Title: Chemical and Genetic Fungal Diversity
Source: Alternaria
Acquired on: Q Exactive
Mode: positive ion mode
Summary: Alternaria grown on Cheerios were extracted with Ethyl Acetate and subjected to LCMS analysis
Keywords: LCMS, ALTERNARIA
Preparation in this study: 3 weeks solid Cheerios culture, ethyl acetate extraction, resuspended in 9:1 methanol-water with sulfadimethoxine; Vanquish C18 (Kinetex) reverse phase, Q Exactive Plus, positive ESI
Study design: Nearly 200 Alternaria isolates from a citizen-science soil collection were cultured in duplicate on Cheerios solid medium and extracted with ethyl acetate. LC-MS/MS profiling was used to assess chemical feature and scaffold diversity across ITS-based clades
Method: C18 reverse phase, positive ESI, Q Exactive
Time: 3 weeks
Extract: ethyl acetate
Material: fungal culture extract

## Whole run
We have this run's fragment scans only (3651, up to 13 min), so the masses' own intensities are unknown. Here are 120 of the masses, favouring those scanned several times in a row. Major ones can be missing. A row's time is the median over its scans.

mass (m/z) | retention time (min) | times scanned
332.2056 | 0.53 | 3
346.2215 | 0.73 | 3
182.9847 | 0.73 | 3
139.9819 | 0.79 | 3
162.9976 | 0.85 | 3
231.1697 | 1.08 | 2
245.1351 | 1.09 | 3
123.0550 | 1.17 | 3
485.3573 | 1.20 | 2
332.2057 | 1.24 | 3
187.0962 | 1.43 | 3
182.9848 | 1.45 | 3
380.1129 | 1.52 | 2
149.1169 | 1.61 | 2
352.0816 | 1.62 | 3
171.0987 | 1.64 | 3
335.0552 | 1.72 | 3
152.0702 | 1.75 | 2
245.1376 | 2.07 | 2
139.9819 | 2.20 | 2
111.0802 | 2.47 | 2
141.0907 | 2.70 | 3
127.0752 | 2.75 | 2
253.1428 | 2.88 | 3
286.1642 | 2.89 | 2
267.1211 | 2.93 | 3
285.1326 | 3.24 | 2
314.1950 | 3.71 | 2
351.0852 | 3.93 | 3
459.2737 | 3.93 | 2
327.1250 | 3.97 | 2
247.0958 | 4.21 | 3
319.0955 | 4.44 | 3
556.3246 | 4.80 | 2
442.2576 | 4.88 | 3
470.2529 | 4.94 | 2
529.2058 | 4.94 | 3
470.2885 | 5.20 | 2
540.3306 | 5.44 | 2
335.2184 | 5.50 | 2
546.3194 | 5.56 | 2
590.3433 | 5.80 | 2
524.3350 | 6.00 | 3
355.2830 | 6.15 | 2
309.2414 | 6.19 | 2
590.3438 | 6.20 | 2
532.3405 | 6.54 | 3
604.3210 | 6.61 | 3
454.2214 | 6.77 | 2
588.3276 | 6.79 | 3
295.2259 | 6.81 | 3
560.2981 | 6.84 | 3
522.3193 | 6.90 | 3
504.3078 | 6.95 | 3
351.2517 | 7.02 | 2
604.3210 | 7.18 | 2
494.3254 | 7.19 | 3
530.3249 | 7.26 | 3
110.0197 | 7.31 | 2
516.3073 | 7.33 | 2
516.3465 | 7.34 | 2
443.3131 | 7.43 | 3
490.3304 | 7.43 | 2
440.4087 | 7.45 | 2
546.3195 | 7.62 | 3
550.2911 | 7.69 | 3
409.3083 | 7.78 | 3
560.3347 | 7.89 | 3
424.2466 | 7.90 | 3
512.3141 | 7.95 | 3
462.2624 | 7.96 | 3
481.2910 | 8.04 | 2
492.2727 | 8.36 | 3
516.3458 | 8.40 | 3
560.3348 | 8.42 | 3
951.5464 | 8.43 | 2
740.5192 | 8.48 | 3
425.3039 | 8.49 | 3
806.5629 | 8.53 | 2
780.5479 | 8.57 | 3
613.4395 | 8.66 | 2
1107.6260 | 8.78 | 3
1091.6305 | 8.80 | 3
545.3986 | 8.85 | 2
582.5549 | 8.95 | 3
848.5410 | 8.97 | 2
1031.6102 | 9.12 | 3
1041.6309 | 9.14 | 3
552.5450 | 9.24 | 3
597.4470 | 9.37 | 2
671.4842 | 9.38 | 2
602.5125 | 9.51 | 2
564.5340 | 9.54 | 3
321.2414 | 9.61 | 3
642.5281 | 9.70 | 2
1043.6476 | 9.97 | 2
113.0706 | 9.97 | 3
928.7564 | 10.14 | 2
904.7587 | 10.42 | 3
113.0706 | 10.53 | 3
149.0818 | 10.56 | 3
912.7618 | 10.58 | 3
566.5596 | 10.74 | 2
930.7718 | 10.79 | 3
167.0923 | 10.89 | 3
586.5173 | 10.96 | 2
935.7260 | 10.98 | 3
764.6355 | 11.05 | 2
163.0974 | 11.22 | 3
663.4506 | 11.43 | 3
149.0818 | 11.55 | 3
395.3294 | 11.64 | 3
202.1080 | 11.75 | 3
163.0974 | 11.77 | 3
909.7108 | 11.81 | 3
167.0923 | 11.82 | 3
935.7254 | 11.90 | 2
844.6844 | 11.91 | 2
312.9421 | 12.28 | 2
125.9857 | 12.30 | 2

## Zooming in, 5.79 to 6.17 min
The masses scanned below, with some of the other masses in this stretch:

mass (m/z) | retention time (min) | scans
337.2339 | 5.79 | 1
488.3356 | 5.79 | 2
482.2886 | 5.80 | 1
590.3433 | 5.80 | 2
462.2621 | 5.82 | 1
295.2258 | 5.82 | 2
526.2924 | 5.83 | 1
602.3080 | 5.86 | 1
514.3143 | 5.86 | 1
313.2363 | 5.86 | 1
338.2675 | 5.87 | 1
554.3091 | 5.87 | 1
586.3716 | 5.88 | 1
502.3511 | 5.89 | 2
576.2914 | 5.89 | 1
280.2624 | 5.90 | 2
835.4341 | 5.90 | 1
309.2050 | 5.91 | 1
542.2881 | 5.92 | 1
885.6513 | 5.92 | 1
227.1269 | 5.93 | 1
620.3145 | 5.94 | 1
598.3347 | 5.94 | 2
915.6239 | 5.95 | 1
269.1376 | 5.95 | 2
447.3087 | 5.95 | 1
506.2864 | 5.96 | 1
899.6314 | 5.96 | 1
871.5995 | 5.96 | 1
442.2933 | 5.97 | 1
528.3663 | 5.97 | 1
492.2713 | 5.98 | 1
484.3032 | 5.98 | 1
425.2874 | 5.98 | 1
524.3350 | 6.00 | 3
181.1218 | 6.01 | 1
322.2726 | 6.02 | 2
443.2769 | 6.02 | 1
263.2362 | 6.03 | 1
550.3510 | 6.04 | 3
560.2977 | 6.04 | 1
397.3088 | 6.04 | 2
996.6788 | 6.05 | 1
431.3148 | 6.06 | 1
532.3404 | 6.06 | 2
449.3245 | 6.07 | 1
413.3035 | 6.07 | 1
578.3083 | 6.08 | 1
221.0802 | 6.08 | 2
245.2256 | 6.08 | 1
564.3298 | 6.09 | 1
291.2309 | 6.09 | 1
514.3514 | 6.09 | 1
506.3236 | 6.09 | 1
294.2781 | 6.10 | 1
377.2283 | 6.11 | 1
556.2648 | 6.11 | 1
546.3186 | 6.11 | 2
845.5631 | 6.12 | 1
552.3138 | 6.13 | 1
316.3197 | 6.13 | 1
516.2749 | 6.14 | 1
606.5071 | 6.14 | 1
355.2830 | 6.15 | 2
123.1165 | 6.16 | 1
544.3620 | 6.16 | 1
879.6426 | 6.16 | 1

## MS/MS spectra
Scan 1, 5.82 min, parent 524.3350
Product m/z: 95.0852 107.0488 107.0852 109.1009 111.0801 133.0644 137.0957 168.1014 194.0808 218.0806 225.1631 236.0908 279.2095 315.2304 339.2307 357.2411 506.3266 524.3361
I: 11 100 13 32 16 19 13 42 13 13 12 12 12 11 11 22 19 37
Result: Ion formula C32H46NO5+; adduct and structure open.
Peaks:
- 95.0852 = C7H11+
- 107.0488 = C7H7O+
- 107.0852 = C8H11+
- 109.1009 = C8H13+
- 111.0801 = C7H11O+
- 133.0644 = C9H9O+
- 137.0957 = C9H13O+
- 168.1014 = C9H14NO2+
- 194.0808 = C10H12NO3+
- 218.0806 = C12H12NO3+
- 225.1631 = C17H21+
- 236.0908 = C12H14NO4+
- 279.2095 = C21H27+
- 315.2304 = C21H31O2+
- 339.2307 = C23H31O2+
- 357.2411 = C23H33O3+
- 506.3266 = C32H44NO4+
- 524.3361 = C32H46NO5+ (precursor)

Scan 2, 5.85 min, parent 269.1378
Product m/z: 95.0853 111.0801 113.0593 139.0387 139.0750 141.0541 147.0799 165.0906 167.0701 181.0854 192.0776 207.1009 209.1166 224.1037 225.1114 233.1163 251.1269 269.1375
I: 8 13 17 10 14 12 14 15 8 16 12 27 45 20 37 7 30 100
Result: Ion formula C14H21O5+; adduct and structure open.
Peaks:
- 95.0853 = C7H11+
- 111.0801 = C7H11O+
- 113.0593 = C6H9O2+
- 139.0387 = C7H7O3+
- 139.0750 = C8H11O2+
- 141.0541 = C7H9O3+
- 147.0799 = C10H11O+
- 165.0906 = C10H13O2+
- 167.0701 = C9H11O3+
- 181.0854 = C10H13O3+
- 192.0776 = C11H12O3+•
- 207.1009 = C12H15O3+
- 209.1166 = C12H17O3+
- 224.1037 = C12H16O4+•
- 225.1114 = C12H17O4+
- 233.1163 = C14H17O3+
- 251.1269 = C14H19O4+
- 269.1375 = C14H21O5+ (precursor)

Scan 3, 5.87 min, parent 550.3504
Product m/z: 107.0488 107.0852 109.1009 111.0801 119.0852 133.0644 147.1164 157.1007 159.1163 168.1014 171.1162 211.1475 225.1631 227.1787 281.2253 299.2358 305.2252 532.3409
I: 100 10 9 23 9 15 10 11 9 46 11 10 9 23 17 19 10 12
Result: The ion is best explained as C34H48NO5+.
Peaks:
- 107.0488 = C7H7O+
- 107.0852 = C8H11+
- 109.1009 = C8H13+
- 111.0801 = C7H11O+
- 119.0852 = C9H11+
- 133.0644 = C9H9O+
- 157.1007 = C12H13+
- 159.1163 = C12H15+
- 168.1014 = C9H14NO2+
- 171.1162 = C13H15+
- 211.1475 = C16H19+
- 225.1631 = C17H21+
- 227.1787 = C17H23+
- 281.2253 = C21H29+
- 299.2358 = C21H31O+
- 305.2252 = C23H29+
- 532.3409 = C34H46NO4+

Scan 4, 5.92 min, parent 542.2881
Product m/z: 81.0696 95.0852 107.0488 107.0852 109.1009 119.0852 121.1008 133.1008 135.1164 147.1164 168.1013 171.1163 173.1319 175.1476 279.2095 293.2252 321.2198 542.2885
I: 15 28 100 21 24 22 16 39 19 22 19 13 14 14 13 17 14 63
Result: Tentative formulas, best first: C34H40NO5+ 0.87. Assuming C34H40NO5+: fragments: 321.2198 C23H29O+, 293.2252 C22H29+, 279.2095 C21H27+, 175.1476 C13H19+, 173.1319 C13H17+, 171.1163 C13H15+, 168.1013 C9H14NO2+, 135.1164 C10H15+, 119.0852 C9H11+, 109.1009 C8H13+, 107.0852 C8H11+, 107.0488 C7H7O+, 95.0852 C7H11+, 81.0696 C6H9+. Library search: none.

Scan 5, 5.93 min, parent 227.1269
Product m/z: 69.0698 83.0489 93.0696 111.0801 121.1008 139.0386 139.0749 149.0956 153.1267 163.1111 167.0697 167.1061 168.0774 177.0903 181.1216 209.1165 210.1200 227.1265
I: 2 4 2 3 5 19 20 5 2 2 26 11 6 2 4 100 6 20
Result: Likely formula C12H18O4 ([M+H]+, ion C12H19O4+). Class: Pyrans.
Chance of each structure for C12H18O4 [M+H]+:
- Scopupyrone, COc1cc(C(C)CC(C)O)oc(=O)c1C: 0.31
- something else: 0.69
Peaks:
- 83.0489 = C5H7O+
- 139.0386 = C7H7O3+
- 139.0749 = C8H11O2+
- 149.0956 = C10H13O+
- 167.0697 = C9H11O3+
- 167.1061 = C10H15O2+
- 181.1216 = C11H17O2+
- 209.1165 = C12H17O3+
- 227.1265 = C12H19O4+ (precursor)

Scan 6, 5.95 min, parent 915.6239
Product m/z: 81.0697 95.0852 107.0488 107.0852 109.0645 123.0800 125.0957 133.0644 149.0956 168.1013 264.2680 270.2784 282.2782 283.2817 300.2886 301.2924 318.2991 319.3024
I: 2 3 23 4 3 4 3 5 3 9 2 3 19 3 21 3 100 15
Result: Tentative composition C48H83N8O9+. This scan alone may not settle the call.
Peaks:
- 107.0488 = C7H7O+
- 123.0800 = C8H11O+
- 133.0644 = C9H9O+
- 168.1013 = C9H14NO2+
- 282.2782 = C18H36NO+
- 300.2886 = C18H38NO2+
- 318.2991 = C18H40NO3+

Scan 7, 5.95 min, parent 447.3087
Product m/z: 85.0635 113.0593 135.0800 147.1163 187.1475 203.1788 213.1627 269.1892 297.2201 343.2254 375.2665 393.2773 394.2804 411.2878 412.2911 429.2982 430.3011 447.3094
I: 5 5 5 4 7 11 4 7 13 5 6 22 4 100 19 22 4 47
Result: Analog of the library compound (CC(CCCC(C)C1CCC2C3C(O)CC4=CC(=O)CCC4(C)C3CCC12C)C(=O)O); mass difference +15.9949, +O. 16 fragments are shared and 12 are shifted. So [M+H]+ of C27H42O5. The link is tentative.
Peaks:
- 113.0593 = C6H9O2+
- 135.0800 = C9H11O+
- 187.1475 = C14H19+
- 269.1892 = C19H25O+
- 297.2201 = C21H29O+
- 393.2773 = C27H37O2+
- 411.2878 = C27H39O3+
- 429.2982 = C27H41O4+
- 447.3094 = C27H43O5+ (precursor)

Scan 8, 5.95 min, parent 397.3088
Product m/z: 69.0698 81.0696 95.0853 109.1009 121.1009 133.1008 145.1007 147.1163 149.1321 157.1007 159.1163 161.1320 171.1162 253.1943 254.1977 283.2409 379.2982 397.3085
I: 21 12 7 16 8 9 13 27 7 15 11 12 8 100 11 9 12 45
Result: Ion formula C27H41O2+; adduct and structure open.
Peaks:
- 69.0698 = C5H9+
- 81.0696 = C6H9+
- 95.0853 = C7H11+
- 109.1009 = C8H13+
- 145.1007 = C11H13+
- 149.1321 = C11H17+
- 157.1007 = C12H13+
- 159.1163 = C12H15+
- 161.1320 = C12H17+
- 171.1162 = C13H15+
- 253.1943 = C19H25+
- 283.2409 = C21H31+
- 379.2982 = C27H39O+
- 397.3085 = C27H41O2+ (precursor)

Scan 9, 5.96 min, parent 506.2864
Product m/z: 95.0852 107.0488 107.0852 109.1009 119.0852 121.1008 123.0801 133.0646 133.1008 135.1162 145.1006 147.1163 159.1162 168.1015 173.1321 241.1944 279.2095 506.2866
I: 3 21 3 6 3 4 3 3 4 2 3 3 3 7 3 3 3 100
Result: Likely formula C29H41NO5 ([M+Na]+, ion C29H41NNaO5+). This ion alone may not settle the call.
Peaks:
- 95.0852 = C7H11+
- 107.0488 = C7H7O+
- 107.0852 = C8H11+
- 109.1009 = C8H13+
- 119.0852 = C9H11+
- 123.0801 = C8H11O+
- 133.0646 = C9H9O+
- 135.1162 = C10H15+
- 145.1006 = C11H13+
- 159.1162 = C12H15+
- 168.1015 = C9H14NO2+
- 173.1321 = C13H17+
- 241.1944 = C18H25+
- 279.2095 = C21H27+
- 506.2866 = C29H41NNaO5+ (precursor)

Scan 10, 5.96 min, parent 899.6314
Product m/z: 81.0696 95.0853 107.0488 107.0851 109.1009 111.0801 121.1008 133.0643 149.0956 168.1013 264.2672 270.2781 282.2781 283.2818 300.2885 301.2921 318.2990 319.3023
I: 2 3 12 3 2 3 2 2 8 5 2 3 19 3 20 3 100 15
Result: Tentative composition C52H87N2O10+.
Peaks:
- 107.0488 = C7H7O+
- 149.0956 = C10H13O+
- 168.1013 = C9H14NO2+
- 282.2781 = C18H36NO+
- 300.2885 = C18H38NO2+
- 318.2990 = C18H40NO3+

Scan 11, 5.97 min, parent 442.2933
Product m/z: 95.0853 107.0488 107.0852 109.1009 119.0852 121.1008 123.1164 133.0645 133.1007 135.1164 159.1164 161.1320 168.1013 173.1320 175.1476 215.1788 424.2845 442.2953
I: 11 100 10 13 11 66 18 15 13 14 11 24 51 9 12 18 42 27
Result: Ion formula C27H40NO4+; adduct and structure open.
Peaks:
- 95.0853 = C7H11+
- 107.0488 = C7H7O+
- 107.0852 = C8H11+
- 109.1009 = C8H13+
- 119.0852 = C9H11+
- 123.1164 = C9H15+
- 133.0645 = C9H9O+
- 135.1164 = C10H15+
- 159.1164 = C12H15+
- 161.1320 = C12H17+
- 168.1013 = C9H14NO2+
- 173.1320 = C13H17+
- 175.1476 = C13H19+
- 215.1788 = C16H23+
- 424.2845 = C27H38NO3+
- 442.2953 = C27H40NO4+ (precursor)

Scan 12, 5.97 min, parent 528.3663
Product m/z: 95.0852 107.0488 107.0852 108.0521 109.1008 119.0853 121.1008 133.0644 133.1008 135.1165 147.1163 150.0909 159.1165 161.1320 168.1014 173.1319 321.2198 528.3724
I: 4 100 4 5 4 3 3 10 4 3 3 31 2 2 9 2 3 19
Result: Likely formula C32H49NO5 ([M+H]+, ion C32H50NO5+).
Peaks:
- 95.0852 = C7H11+
- 107.0488 = C7H7O+
- 109.1008 = C8H13+
- 133.0644 = C9H9O+
- 150.0909 = C9H12NO+
- 168.1014 = C9H14NO2+
- 528.3724 = C32H50NO5+ (precursor)

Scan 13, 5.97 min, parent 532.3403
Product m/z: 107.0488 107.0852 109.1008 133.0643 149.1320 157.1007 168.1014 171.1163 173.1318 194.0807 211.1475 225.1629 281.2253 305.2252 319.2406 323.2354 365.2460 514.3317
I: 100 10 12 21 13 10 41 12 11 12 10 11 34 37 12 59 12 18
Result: Precursor ion composition C34H46NO4+; no structure assigned.
Peaks:
- 107.0488 = C7H7O+
- 107.0852 = C8H11+
- 109.1008 = C8H13+
- 133.0643 = C9H9O+
- 149.1320 = C11H17+
- 157.1007 = C12H13+
- 168.1014 = C9H14NO2+
- 171.1163 = C13H15+
- 173.1318 = C13H17+
- 194.0807 = C10H12NO3+
- 211.1475 = C16H19+
- 225.1629 = C17H21+
- 281.2253 = C21H29+
- 305.2252 = C23H29+
- 319.2406 = C24H31+
- 323.2354 = C23H31O+
- 365.2460 = C25H33O2+
- 514.3317 = C34H44NO3+

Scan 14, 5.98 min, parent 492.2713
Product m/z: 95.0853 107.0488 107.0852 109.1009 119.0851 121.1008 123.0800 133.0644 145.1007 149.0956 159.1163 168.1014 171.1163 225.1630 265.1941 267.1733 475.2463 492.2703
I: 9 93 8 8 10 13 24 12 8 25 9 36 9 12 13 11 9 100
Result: Likely formula C30H37NO5 ([M+H]+, ion C30H38NO5+). This scan alone may not settle the call.
Peaks:
- 95.0853 = C7H11+
- 107.0488 = C7H7O+
- 107.0852 = C8H11+
- 109.1009 = C8H13+
- 119.0851 = C9H11+
- 123.0800 = C8H11O+
- 133.0644 = C9H9O+
- 145.1007 = C11H13+
- 149.0956 = C10H13O+
- 159.1163 = C12H15+
- 168.1014 = C9H14NO2+
- 171.1163 = C13H15+
- 225.1630 = C17H21+
- 265.1941 = C20H25+
- 267.1733 = C19H23O+
- 475.2463 = C30H35O5+
- 492.2703 = C30H38NO5+ (precursor)

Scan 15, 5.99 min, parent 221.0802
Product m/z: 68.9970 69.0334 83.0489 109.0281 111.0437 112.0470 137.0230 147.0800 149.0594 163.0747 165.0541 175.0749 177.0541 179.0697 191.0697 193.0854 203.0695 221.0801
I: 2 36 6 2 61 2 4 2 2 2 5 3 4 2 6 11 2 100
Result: Ion formula C12H13O4+; adduct and structure open.
Peaks:
- 69.0334 = C4H5O+
- 83.0489 = C5H7O+
- 111.0437 = C6H7O2+
- 137.0230 = C7H5O3+
- 165.0541 = C9H9O3+
- 175.0749 = C11H11O2+
- 177.0541 = C10H9O3+
- 191.0697 = C11H11O3+
- 193.0854 = C11H13O3+
- 221.0801 = C12H13O4+ (precursor)

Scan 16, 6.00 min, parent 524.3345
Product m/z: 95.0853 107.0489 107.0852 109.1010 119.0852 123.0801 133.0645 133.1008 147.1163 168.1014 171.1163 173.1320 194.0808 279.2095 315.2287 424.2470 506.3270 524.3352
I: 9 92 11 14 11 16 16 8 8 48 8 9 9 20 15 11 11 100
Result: Ion formula C32H46NO5+; adduct and structure open.
Peaks:
- 95.0853 = C7H11+
- 107.0489 = C7H7O+
- 107.0852 = C8H11+
- 109.1010 = C8H13+
- 119.0852 = C9H11+
- 123.0801 = C8H11O+
- 133.0645 = C9H9O+
- 168.1014 = C9H14NO2+
- 171.1163 = C13H15+
- 173.1320 = C13H17+
- 194.0808 = C10H12NO3+
- 279.2095 = C21H27+
- 424.2470 = C26H34NO4+
- 506.3270 = C32H44NO4+
- 524.3352 = C32H46NO5+ (precursor)

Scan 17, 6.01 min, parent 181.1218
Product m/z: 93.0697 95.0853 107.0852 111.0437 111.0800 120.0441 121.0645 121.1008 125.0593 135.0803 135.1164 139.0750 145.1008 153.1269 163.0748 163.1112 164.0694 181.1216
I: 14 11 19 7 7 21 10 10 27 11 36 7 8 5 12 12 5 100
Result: Likely formula C11H16O2 ([M+H]+, ion C11H17O2+).
Peaks:
- 93.0697 = C7H9+
- 95.0853 = C7H11+
- 107.0852 = C8H11+
- 111.0437 = C6H7O2+
- 111.0800 = C7H11O+
- 121.0645 = C8H9O+
- 125.0593 = C7H9O2+
- 135.0803 = C9H11O+
- 135.1164 = C10H15+
- 139.0750 = C8H11O2+
- 145.1008 = C11H13+
- 153.1269 = C10H17O+
- 163.1112 = C11H15O+
- 181.1216 = C11H17O2+ (precursor)

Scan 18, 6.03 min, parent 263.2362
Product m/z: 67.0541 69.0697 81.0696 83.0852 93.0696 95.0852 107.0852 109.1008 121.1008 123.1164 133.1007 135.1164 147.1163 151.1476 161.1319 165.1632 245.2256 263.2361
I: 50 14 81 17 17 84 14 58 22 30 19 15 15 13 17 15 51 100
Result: Ion formula C18H31O+; adduct and structure open. Class: Fatty Acyls.
Peaks:
- 67.0541 = C5H7+
- 69.0697 = C5H9+
- 81.0696 = C6H9+
- 83.0852 = C6H11+
- 93.0696 = C7H9+
- 95.0852 = C7H11+
- 107.0852 = C8H11+
- 109.1008 = C8H13+
- 123.1164 = C9H15+
- 135.1164 = C10H15+
- 151.1476 = C11H19+
- 161.1319 = C12H17+
- 165.1632 = C12H21+
- 245.2256 = C18H29+
- 263.2361 = C18H31O+ (precursor)

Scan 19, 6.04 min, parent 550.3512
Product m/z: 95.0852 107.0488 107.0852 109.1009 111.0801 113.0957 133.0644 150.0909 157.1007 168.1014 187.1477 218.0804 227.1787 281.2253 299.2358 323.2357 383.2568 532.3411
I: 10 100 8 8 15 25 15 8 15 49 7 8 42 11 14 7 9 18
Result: Precursor ion composition C34H48NO5+; no structure assigned.
Peaks:
- 95.0852 = C7H11+
- 107.0488 = C7H7O+
- 107.0852 = C8H11+
- 109.1009 = C8H13+
- 111.0801 = C7H11O+
- 113.0957 = C7H13O+
- 133.0644 = C9H9O+
- 150.0909 = C9H12NO+
- 157.1007 = C12H13+
- 168.1014 = C9H14NO2+
- 187.1477 = C14H19+
- 218.0804 = C12H12NO3+
- 227.1787 = C17H23+
- 281.2253 = C21H29+
- 299.2358 = C21H31O+
- 323.2357 = C23H31O+
- 383.2568 = C25H35O3+
- 532.3411 = C34H46NO4+

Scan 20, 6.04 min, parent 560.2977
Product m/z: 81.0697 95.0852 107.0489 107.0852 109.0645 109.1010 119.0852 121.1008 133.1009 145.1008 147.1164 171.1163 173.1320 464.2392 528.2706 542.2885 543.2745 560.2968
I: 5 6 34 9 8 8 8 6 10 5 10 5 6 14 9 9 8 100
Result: Tentative composition C34H42NO6+.
Peaks:
- 81.0697 = C6H9+
- 95.0852 = C7H11+
- 107.0489 = C7H7O+
- 107.0852 = C8H11+
- 109.0645 = C7H9O+
- 109.1010 = C8H13+
- 119.0852 = C9H11+
- 145.1008 = C11H13+
- 171.1163 = C13H15+
- 173.1320 = C13H17+
- 542.2885 = C34H40NO5+
- 543.2745 = C34H39O6+
- 560.2968 = C34H42NO6+ (precursor)

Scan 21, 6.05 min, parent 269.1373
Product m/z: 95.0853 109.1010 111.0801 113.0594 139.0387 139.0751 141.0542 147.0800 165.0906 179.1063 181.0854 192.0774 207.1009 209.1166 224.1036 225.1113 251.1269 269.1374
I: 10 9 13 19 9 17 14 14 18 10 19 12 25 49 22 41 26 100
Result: Ion formula C14H21O5+; adduct and structure open.
Peaks:
- 95.0853 = C7H11+
- 109.1010 = C8H13+
- 111.0801 = C7H11O+
- 113.0594 = C6H9O2+
- 139.0387 = C7H7O3+
- 139.0751 = C8H11O2+
- 141.0542 = C7H9O3+
- 147.0800 = C10H11O+
- 165.0906 = C10H13O2+
- 179.1063 = C11H15O2+
- 181.0854 = C10H13O3+
- 192.0774 = C11H12O3+•
- 207.1009 = C12H15O3+
- 209.1166 = C12H17O3+
- 224.1036 = C12H16O4+•
- 225.1113 = C12H17O4+
- 251.1269 = C14H19O4+
- 269.1374 = C14H21O5+ (precursor)

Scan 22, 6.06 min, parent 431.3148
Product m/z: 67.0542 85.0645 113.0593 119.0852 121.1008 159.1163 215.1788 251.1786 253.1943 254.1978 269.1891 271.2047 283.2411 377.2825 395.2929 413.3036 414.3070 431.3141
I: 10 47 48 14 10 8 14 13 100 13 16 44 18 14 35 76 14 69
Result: Tentative composition C27H43O4+. Class: Steroids and steroid derivatives.
Peaks:
- 67.0542 = C5H7+
- 85.0645 = C5H9O+
- 113.0593 = C6H9O2+
- 119.0852 = C9H11+
- 159.1163 = C12H15+
- 215.1788 = C16H23+
- 253.1943 = C19H25+
- 269.1891 = C19H25O+
- 271.2047 = C19H27O+
- 283.2411 = C21H31+
- 377.2825 = C27H37O+
- 395.2929 = C27H39O2+
- 413.3036 = C27H41O3+
- 431.3141 = C27H43O4+ (precursor)

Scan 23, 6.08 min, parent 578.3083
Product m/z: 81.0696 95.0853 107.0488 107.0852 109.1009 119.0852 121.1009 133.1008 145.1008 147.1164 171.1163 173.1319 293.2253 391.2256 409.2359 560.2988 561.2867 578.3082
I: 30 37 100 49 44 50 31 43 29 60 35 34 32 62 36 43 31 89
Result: Mass differences fit H2O to 560.2988. Tentative formulas, best first: C34H44NO7+ 0.77. Assuming C34H44NO7+: fragment formulas: 560.2988 C34H42NO6+, 409.2359 C26H33O4+, 391.2256 C26H31O3+, 293.2253 C22H29+, 173.1319 C13H17+, 171.1163 C13H15+, 145.1008 C11H13+, 119.0852 C9H11+, 109.1009 C8H13+, 107.0852 C8H11+, 107.0488 C7H7O+, 95.0853 C7H11+, 81.0696 C6H9+. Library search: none.

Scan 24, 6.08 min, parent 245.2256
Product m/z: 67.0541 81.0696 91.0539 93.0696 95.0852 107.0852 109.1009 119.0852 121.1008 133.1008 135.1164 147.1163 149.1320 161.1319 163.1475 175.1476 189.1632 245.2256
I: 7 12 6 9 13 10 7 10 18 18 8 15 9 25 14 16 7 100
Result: Ion formula C18H29+; adduct and structure open.
Peaks:
- 67.0541 = C5H7+
- 81.0696 = C6H9+
- 91.0539 = C7H7+
- 93.0696 = C7H9+
- 95.0852 = C7H11+
- 107.0852 = C8H11+
- 109.1009 = C8H13+
- 119.0852 = C9H11+
- 135.1164 = C10H15+
- 149.1320 = C11H17+
- 161.1319 = C12H17+
- 163.1475 = C12H19+
- 175.1476 = C13H19+
- 189.1632 = C14H21+
- 245.2256 = C18H29+ (precursor)

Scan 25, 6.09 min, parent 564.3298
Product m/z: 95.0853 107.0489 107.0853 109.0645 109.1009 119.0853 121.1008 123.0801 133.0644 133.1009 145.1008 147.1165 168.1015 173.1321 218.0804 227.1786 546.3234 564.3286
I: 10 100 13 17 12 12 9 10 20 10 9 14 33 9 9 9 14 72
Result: Ion formula C34H46NO6+; adduct and structure open. This ion alone may not settle the call.
Peaks:
- 95.0853 = C7H11+
- 107.0489 = C7H7O+
- 107.0853 = C8H11+
- 109.0645 = C7H9O+
- 109.1009 = C8H13+
- 119.0853 = C9H11+
- 123.0801 = C8H11O+
- 133.0644 = C9H9O+
- 145.1008 = C11H13+
- 168.1015 = C9H14NO2+
- 173.1321 = C13H17+
- 218.0804 = C12H12NO3+
- 227.1786 = C17H23+
- 564.3286 = C34H46NO6+ (precursor)

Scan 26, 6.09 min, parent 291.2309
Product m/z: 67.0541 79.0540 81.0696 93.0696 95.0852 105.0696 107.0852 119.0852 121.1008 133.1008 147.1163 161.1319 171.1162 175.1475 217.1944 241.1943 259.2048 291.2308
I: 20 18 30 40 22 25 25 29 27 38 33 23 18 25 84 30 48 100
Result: Ion formula C19H31O2+; adduct and structure open.
Peaks:
- 67.0541 = C5H7+
- 79.0540 = C6H7+
- 81.0696 = C6H9+
- 93.0696 = C7H9+
- 95.0852 = C7H11+
- 105.0696 = C8H9+
- 107.0852 = C8H11+
- 119.0852 = C9H11+
- 161.1319 = C12H17+
- 175.1475 = C13H19+
- 217.1944 = C16H25+
- 241.1943 = C18H25+
- 259.2048 = C18H27O+
- 291.2308 = C19H31O2+ (precursor)

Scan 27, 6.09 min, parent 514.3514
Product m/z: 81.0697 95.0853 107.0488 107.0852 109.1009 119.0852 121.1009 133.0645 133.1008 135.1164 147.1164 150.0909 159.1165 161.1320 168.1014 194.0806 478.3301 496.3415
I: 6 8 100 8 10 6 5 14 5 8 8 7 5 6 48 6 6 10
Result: Ion formula C31H48NO5+; adduct and structure open.
Peaks:
- 81.0697 = C6H9+
- 95.0853 = C7H11+
- 107.0488 = C7H7O+
- 107.0852 = C8H11+
- 109.1009 = C8H13+
- 119.0852 = C9H11+
- 133.0645 = C9H9O+
- 135.1164 = C10H15+
- 150.0909 = C9H12NO+
- 159.1165 = C12H15+
- 161.1320 = C12H17+
- 168.1014 = C9H14NO2+
- 194.0806 = C10H12NO3+
- 478.3301 = C31H44NO3+
- 496.3415 = C31H46NO4+

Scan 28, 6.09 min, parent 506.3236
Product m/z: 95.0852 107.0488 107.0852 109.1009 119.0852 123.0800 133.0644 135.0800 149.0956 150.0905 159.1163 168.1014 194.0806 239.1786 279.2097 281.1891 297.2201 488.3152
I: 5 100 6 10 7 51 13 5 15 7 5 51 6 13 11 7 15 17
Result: Tentative composition C25H49NO7P+. This scan alone may not settle the call.
Chance of each structure for C25H48NO7P [M+H]+:
- CCCCCC=CCC=CCCCCCCCC(=O)OC(CO)COP(=O)(O)OCCN(C)C: 0.13
- CCCCCC=CCC=CCCCCCCCC(=O)OCC(O)COP(=O)(O)OCCN(C)C (in silico): 0.04
- something else: 0.83
Peaks:
- 95.0852 = C7H11+
- 107.0488 = C7H7O+
- 107.0852 = C8H11+
- 109.1009 = C8H13+
- 119.0852 = C9H11+
- 123.0800 = C8H11O+
- 133.0644 = C9H9O+
- 135.0800 = C9H11O+
- 149.0956 = C10H13O+
- 150.0905 = C9H12NO+
- 159.1163 = C12H15+
- 168.1014 = C9H14NO2+
- 194.0806 = C10H12NO3+
- 239.1786 = C18H23+

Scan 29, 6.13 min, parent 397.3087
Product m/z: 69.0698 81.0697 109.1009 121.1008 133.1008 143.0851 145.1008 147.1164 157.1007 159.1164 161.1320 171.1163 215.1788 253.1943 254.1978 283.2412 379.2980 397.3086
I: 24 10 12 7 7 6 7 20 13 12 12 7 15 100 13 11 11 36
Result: Ion formula C27H41O2+; adduct and structure open.
Peaks:
- 69.0698 = C5H9+
- 81.0697 = C6H9+
- 109.1009 = C8H13+
- 143.0851 = C11H11+
- 145.1008 = C11H13+
- 157.1007 = C12H13+
- 159.1164 = C12H15+
- 161.1320 = C12H17+
- 171.1163 = C13H15+
- 215.1788 = C16H23+
- 253.1943 = C19H25+
- 283.2412 = C21H31+
- 379.2980 = C27H39O+
- 397.3086 = C27H41O2+ (precursor)

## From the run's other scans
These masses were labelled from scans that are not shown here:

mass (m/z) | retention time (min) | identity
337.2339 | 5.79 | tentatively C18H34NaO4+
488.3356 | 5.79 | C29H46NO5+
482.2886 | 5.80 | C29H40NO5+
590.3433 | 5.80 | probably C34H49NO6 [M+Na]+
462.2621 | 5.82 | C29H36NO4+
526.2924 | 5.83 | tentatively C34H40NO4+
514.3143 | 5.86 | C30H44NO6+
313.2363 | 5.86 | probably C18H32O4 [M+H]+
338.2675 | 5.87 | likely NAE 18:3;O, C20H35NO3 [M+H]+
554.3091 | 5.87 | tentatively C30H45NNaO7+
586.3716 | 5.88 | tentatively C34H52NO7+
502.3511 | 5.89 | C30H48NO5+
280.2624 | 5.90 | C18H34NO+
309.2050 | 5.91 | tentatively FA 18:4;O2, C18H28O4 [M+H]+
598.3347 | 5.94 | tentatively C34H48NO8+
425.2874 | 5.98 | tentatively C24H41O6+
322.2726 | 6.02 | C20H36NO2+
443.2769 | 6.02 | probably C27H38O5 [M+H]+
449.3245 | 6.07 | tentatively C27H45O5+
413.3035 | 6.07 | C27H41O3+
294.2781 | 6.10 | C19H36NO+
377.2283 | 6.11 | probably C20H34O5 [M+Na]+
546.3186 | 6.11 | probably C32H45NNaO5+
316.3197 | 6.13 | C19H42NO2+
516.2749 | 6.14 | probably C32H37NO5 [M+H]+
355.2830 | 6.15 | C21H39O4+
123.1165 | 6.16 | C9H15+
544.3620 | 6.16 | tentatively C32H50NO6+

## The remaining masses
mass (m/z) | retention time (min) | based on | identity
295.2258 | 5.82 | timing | probably [M+H-H2O]+ of the molecule that gives 313.2363 (C18H32O4)
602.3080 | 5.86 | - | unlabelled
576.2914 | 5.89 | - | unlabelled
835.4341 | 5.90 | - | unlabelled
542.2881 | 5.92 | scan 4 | unlabelled
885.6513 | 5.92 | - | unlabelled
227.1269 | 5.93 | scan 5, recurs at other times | probably C12H18O4 [M+H]+ (perhaps background, or a peak's tail)
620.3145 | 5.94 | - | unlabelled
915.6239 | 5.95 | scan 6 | tentatively C48H83N8O9+
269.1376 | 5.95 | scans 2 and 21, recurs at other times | C14H21O5+ (perhaps background, or a peak's tail)
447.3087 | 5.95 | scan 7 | probably C27H42O5 [M+H]+
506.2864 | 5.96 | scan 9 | probably C29H41NO5 [M+Na]+
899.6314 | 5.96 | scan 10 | tentatively C52H87N2O10+
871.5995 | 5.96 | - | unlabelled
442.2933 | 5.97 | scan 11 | C27H40NO4+
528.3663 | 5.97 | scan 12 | probably C32H49NO5 [M+H]+
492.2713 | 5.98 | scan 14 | probably C30H37NO5 [M+H]+
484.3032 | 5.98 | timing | probably [M+H]+ of the molecule that gives 506.2864 (C29H41NO5)
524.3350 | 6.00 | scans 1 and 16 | C32H46NO5+
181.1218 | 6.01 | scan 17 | probably C11H16O2 [M+H]+
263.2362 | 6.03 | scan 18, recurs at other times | C18H31O+ (perhaps background, or a peak's tail)
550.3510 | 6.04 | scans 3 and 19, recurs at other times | C34H48NO5+ (perhaps background, or a peak's tail)
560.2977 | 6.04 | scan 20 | tentatively C34H42NO6+
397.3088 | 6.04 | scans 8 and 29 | C27H41O2+
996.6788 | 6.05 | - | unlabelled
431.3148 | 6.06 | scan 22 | tentatively C27H43O4+
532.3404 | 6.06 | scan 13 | C34H46NO4+
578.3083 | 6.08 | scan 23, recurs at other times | unlabelled (perhaps background, or a peak's tail)
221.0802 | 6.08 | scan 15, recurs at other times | C12H13O4+ (perhaps background, or a peak's tail)
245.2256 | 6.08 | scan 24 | C18H29+
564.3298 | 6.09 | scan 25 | probably C34H46NO6+
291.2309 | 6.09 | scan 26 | C19H31O2+
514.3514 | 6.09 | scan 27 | C31H48NO5+
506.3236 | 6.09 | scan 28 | tentatively C25H49NO7P+
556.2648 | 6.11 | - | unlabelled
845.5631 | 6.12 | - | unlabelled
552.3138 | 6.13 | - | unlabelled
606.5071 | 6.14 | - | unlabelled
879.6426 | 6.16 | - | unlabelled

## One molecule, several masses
- At 5.86 min, 2 masses probably come from one molecule, C18H32O4: 313.2363 [M+H]+ and 295.2258 [M+H-H2O]+.
- At 5.96 min, 2 masses probably come from one molecule, C29H41NO5: 506.2864 [M+Na]+ and 484.3032 [M+H]+.